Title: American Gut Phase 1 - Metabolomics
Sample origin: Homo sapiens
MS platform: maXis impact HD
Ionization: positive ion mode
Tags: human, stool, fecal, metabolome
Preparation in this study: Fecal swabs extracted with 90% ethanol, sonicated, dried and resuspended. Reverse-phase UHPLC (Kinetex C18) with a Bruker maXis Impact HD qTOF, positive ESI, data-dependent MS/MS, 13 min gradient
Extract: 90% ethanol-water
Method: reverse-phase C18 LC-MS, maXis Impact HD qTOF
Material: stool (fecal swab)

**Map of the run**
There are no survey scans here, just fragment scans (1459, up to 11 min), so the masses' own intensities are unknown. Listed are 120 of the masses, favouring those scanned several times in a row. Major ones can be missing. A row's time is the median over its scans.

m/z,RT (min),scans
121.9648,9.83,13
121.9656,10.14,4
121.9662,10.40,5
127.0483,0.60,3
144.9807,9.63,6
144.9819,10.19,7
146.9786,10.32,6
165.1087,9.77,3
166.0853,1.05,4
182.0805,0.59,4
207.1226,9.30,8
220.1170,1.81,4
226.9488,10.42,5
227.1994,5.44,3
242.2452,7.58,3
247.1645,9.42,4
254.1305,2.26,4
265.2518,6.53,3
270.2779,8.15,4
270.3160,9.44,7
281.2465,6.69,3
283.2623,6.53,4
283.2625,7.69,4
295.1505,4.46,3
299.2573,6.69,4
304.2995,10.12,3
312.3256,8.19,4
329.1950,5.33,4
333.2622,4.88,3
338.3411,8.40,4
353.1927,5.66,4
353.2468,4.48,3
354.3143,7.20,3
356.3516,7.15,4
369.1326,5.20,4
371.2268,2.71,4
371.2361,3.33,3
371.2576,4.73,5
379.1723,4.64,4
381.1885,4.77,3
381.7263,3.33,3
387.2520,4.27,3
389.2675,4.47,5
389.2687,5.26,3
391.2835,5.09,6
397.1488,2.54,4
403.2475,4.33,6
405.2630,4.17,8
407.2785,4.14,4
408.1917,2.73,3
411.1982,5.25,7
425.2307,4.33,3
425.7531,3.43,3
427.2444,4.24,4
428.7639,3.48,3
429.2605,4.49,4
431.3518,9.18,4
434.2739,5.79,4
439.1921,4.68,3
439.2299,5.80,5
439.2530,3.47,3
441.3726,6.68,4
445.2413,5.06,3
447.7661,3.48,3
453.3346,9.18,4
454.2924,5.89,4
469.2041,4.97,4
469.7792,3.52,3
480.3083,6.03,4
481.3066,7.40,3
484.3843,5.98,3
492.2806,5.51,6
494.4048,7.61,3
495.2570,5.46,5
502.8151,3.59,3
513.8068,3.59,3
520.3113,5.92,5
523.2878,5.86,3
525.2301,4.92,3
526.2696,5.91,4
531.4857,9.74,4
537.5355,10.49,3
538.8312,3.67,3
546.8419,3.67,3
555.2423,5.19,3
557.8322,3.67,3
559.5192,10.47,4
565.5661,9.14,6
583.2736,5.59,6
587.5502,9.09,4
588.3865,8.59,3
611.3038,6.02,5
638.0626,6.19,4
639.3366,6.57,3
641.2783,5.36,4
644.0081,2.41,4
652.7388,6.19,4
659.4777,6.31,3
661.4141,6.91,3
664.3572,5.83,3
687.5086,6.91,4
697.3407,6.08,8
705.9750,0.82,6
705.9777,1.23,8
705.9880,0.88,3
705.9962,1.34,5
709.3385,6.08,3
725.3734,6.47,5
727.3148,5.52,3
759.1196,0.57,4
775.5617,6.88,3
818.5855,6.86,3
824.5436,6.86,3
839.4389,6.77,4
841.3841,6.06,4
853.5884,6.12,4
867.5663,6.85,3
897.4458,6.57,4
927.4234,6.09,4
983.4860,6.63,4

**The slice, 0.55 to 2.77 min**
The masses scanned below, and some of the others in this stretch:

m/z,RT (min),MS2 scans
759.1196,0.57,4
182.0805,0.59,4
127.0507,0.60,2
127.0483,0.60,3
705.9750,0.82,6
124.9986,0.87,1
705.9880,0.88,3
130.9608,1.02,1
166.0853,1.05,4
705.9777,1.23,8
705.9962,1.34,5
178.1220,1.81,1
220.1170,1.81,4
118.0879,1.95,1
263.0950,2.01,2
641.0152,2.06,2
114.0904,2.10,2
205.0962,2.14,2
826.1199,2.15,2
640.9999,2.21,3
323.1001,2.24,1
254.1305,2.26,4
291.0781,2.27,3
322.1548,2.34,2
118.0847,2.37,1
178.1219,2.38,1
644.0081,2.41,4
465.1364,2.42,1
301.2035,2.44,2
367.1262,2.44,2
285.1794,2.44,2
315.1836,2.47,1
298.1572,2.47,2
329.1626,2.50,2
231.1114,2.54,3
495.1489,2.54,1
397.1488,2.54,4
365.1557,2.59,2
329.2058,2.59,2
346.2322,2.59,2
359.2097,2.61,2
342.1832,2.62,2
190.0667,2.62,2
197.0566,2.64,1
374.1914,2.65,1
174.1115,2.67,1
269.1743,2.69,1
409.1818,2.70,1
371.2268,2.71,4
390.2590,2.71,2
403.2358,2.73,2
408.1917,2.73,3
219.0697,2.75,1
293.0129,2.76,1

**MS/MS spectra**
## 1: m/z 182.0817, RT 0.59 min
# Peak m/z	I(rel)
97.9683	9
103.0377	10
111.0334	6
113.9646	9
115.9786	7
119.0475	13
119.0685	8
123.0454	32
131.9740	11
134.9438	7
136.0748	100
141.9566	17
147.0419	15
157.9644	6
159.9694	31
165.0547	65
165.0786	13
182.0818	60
Likely Tyrosine, NC(Cc1ccc(O)cc1)C(=O)O (C9H11NO3, [M+H]+). This scan alone may not settle the call.
Ranked candidates for C9H11NO3 [M+H]+: Tyrosine, NC(Cc1ccc(O)cc1)C(=O)O 77% | not listed 23%
Peaks: 136.0748 C8H10NO+ tyrosine immonium | 165.0547 C9H9O3+ (loss of NH3) | 165.0786 C9H11NO2+• | 182.0818 precursor

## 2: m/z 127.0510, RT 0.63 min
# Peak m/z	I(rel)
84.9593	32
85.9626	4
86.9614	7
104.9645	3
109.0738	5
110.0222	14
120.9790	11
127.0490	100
Ion formula probably C5H7N2O2+. This scan alone may not settle the call.

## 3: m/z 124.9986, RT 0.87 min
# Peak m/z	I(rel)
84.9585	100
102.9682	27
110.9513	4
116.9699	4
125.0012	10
Likely inorganic or metal-containing ion.

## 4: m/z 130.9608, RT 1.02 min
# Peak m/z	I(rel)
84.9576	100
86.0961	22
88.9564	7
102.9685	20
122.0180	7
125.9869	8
Likely inorganic or metal-containing ion.

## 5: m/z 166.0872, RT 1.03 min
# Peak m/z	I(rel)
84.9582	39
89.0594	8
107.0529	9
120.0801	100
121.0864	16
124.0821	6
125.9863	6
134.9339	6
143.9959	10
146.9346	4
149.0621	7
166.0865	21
Ion formula probably C9H12NO2+. This scan alone may not settle the call.
Ranked candidates for C9H11NO2 [M+H]+: Phenylalanine, NC(Cc1ccccc1)C(=O)O 41% | not listed 59%
Peaks: 120.0801 C8H10N+ (loss of CH2O2) | 166.0865 precursor

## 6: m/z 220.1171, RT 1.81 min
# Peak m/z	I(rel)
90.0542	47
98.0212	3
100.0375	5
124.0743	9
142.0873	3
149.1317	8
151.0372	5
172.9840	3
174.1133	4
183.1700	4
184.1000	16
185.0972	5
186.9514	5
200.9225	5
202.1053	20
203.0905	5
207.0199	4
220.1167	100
Ion formula C9H18NO5+; adduct and structure open. This scan alone may not settle the call.

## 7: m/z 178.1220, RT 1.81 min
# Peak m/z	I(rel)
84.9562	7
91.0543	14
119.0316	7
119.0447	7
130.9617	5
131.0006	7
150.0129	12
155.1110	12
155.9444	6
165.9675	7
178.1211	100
Ion formula probably C11H16NO+.

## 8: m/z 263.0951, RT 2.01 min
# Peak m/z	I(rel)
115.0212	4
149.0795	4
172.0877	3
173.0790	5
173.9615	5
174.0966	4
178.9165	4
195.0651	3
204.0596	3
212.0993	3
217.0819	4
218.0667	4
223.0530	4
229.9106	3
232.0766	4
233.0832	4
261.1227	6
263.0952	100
Ion formula probably C12H15N4OS+.

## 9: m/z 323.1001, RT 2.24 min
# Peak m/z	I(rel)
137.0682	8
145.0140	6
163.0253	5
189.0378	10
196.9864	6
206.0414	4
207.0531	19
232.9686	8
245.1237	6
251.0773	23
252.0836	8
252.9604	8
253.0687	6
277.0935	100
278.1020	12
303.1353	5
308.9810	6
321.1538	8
Likely metal adduct ion.

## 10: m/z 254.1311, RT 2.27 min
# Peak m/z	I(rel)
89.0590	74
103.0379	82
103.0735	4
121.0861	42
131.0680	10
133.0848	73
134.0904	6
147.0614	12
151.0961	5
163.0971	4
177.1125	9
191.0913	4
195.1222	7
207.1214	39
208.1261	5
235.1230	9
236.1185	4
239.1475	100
No confident formula. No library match.

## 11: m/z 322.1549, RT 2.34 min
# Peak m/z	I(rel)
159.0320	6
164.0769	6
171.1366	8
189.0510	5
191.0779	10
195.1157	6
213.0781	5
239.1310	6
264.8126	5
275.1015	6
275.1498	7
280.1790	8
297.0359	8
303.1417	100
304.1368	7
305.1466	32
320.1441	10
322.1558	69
Ion formula probably C19H20N3O2+.

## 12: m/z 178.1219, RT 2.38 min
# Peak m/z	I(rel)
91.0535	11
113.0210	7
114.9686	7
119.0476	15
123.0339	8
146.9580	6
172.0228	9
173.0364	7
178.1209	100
Ion formula C11H16NO+; adduct and structure open. This scan alone may not settle the call.

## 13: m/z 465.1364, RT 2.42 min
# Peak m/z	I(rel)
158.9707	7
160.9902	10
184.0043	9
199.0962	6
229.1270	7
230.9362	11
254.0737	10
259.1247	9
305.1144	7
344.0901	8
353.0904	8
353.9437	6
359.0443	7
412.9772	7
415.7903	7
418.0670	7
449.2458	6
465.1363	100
Ion formula probably C20H26NaO11+. This scan alone may not settle the call.

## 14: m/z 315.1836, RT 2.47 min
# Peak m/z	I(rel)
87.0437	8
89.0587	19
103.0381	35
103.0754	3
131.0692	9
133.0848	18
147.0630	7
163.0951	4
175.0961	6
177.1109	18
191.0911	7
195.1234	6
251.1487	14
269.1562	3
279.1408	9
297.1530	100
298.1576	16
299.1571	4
Reads as magnesium adduct ion (MgC15H31O3S+).

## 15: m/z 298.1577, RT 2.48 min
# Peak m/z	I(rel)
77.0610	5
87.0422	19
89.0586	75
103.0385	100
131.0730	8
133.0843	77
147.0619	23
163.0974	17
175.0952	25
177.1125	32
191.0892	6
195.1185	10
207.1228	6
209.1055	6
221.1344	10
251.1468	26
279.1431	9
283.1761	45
Fragments with one fitting formula: 89.0586 C4H9O2+. Often a marker: 89.0586 (polyethylene glycol unit); isomers are possible. No confident formula. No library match.

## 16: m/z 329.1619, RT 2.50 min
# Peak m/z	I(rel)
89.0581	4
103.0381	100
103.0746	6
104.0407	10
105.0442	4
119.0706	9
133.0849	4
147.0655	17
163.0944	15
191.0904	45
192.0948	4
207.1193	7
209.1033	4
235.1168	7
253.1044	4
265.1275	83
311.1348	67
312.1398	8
Fragments with one fitting formula: 119.0706 C5H11O3+, 103.0381 C4H7O3+. No confident formula. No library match.

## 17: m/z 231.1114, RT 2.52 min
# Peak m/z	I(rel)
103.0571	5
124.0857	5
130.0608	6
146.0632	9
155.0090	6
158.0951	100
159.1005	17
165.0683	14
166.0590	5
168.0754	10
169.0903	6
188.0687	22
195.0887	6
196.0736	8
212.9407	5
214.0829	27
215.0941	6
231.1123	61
[M+H]+ of C13H14N2O2; best candidate, uncertain: Tetrahydroharman-3-carboxylic acid, CC1NC(C(=O)O)Cc2c1[nH]c1ccccc21. This scan alone may not settle the call.
Ranked candidates for C13H14N2O2 [M+H]+: Tetrahydroharman-3-carboxylic acid, CC1NC(C(=O)O)Cc2c1[nH]c1ccccc21 66% | not listed 34%
Peaks: 158.0951 C11H12N+ (loss of C2H3NO2) | 231.1123 precursor

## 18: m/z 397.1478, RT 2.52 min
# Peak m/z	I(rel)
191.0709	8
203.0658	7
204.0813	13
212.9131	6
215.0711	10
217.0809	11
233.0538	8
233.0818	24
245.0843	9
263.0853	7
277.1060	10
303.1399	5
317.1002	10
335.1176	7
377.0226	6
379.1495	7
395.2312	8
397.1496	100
Ion formula probably C19H25O9+. This scan alone may not settle the call.

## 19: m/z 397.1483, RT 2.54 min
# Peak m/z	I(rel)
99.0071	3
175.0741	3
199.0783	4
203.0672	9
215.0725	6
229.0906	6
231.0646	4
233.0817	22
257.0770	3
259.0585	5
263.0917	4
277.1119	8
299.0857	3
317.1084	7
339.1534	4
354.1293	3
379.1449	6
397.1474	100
Ion formula probably C19H25O9+. This scan alone may not settle the call.

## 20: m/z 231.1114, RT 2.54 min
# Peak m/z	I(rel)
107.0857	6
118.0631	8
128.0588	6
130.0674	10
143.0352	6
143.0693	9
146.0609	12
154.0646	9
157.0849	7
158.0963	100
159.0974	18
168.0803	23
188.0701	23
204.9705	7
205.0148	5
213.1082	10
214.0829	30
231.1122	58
[M+H]+ of C13H14N2O2; best candidate, uncertain: Tetrahydroharman-3-carboxylic acid, CC1NC(C(=O)O)Cc2c1[nH]c1ccccc21. This scan alone may not settle the call.
Ranked candidates for C13H14N2O2 [M+H]+: Tetrahydroharman-3-carboxylic acid, CC1NC(C(=O)O)Cc2c1[nH]c1ccccc21 69% | not listed 31%
Peaks: 107.0857 C8H11+ | 154.0646 C11H8N+ (loss of C2H7NO2) | 158.0963 C11H12N+ (loss of C2H3NO2) | 168.0803 C12H10N+ (loss of CH5NO2) | 188.0701 C11H10NO2+ (loss of C2H5N) | 231.1122 precursor

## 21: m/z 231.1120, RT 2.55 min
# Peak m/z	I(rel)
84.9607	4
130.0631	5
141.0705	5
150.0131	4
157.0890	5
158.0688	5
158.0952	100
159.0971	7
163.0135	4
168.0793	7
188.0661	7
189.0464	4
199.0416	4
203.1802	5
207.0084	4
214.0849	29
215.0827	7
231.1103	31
Likely Tetrahydroharman-3-carboxylic acid, CC1NC(C(=O)O)Cc2c1[nH]c1ccccc21 (C13H14N2O2, [M+H]+). This scan alone may not settle the call.
Ranked candidates for C13H14N2O2 [M+H]+: Tetrahydroharman-3-carboxylic acid, CC1NC(C(=O)O)Cc2c1[nH]c1ccccc21 77% | not listed 23%
Peaks: 141.0705 C11H9+ (loss of C2H6N2O2) | 158.0952 C11H12N+ (loss of C2H3NO2) | 214.0849 C13H12NO2+ (loss of NH3) | 231.1103 precursor

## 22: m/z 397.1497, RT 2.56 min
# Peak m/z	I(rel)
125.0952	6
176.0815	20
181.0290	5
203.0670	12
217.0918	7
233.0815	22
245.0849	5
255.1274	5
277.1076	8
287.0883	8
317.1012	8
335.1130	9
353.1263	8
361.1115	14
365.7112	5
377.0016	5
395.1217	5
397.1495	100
Ion formula probably C19H25O9+.

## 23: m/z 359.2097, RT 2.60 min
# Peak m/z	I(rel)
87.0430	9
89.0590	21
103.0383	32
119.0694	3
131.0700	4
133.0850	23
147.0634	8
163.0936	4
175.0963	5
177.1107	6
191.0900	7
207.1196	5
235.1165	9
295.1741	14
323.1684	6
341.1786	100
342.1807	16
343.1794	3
Reads as magnesium adduct ion (MgC17H35O4S+).

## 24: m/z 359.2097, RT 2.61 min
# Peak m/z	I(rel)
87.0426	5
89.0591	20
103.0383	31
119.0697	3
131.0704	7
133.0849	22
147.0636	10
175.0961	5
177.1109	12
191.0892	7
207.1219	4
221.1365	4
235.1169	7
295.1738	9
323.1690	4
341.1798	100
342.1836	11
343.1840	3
Reads as magnesium adduct ion (MgC17H35O4S+).

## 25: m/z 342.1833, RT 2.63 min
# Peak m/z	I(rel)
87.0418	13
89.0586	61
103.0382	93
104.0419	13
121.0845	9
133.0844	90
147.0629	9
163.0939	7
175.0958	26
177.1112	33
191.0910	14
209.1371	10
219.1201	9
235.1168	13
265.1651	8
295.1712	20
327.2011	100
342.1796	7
Reads as magnesium adduct ion (MgC18H28N3S+).

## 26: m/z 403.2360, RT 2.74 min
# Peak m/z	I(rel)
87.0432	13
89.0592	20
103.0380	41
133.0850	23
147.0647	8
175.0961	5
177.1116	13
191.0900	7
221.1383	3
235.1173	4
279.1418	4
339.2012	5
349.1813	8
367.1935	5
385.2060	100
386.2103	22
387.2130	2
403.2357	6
Reads as magnesium adduct ion (MgC14H36N4O6Na+).

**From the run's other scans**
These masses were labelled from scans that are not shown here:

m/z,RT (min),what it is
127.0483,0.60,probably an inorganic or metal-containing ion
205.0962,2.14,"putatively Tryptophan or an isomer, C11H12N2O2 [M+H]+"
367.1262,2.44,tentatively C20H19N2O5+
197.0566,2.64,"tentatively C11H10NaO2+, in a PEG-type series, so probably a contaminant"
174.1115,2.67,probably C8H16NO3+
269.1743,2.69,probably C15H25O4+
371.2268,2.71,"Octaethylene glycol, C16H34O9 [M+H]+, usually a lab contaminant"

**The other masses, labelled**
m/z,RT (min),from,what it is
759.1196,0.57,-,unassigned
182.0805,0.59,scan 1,"likely Tyrosine, C9H11NO3 [M+H]+"
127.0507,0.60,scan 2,tentatively C5H7N2O2+
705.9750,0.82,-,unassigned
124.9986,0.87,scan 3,probably an inorganic or metal-containing ion
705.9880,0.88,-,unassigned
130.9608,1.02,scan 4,probably an inorganic or metal-containing ion
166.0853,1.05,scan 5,tentatively C9H12NO2+
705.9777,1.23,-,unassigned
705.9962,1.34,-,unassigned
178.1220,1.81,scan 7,tentatively C11H16NO+
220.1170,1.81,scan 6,probably C9H18NO5+
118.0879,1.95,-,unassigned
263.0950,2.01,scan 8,tentatively C12H15N4OS+
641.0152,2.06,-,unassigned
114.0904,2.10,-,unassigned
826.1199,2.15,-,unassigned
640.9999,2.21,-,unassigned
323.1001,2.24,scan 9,probably a metal adduct ion
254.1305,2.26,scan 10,unassigned
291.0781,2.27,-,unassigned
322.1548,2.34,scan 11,tentatively C19H20N3O2+
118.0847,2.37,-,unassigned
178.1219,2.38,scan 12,probably C11H16NO+
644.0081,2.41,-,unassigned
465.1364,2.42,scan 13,tentatively C20H26NaO11+
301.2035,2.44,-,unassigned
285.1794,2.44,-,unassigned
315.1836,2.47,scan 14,probably a magnesium adduct ion
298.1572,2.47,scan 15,unassigned
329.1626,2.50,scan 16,unassigned
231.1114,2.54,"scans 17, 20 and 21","likely Tetrahydroharman-3-carboxylic acid, C13H14N2O2 [M+H]+"
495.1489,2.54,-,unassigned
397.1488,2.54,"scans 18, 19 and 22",tentatively C19H25O9+
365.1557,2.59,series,"likely an ethoxylated polymer, one of a series with steps of C2H4O"
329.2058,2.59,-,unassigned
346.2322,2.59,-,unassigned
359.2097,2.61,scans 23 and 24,probably a magnesium adduct ion
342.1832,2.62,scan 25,probably a magnesium adduct ion
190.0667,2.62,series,"likely an ethoxylated polymer, one of a series with steps of C2H4O"
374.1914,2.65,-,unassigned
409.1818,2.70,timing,"probably [M+K]+ of the molecule that gives 371.2268 (Octaethylene glycol), usually a lab contaminant"
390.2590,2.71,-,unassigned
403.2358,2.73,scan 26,probably a magnesium adduct ion
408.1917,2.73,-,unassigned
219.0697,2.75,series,"likely an ethoxylated polymer, one of a series with steps of C2H4O"
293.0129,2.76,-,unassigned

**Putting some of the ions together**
- At 2.71 min, 2 masses probably come from one molecule, Octaethylene glycol (C16H34O9), usually a lab contaminant: 371.2268 [M+H]+ and 409.1818 [M+K]+.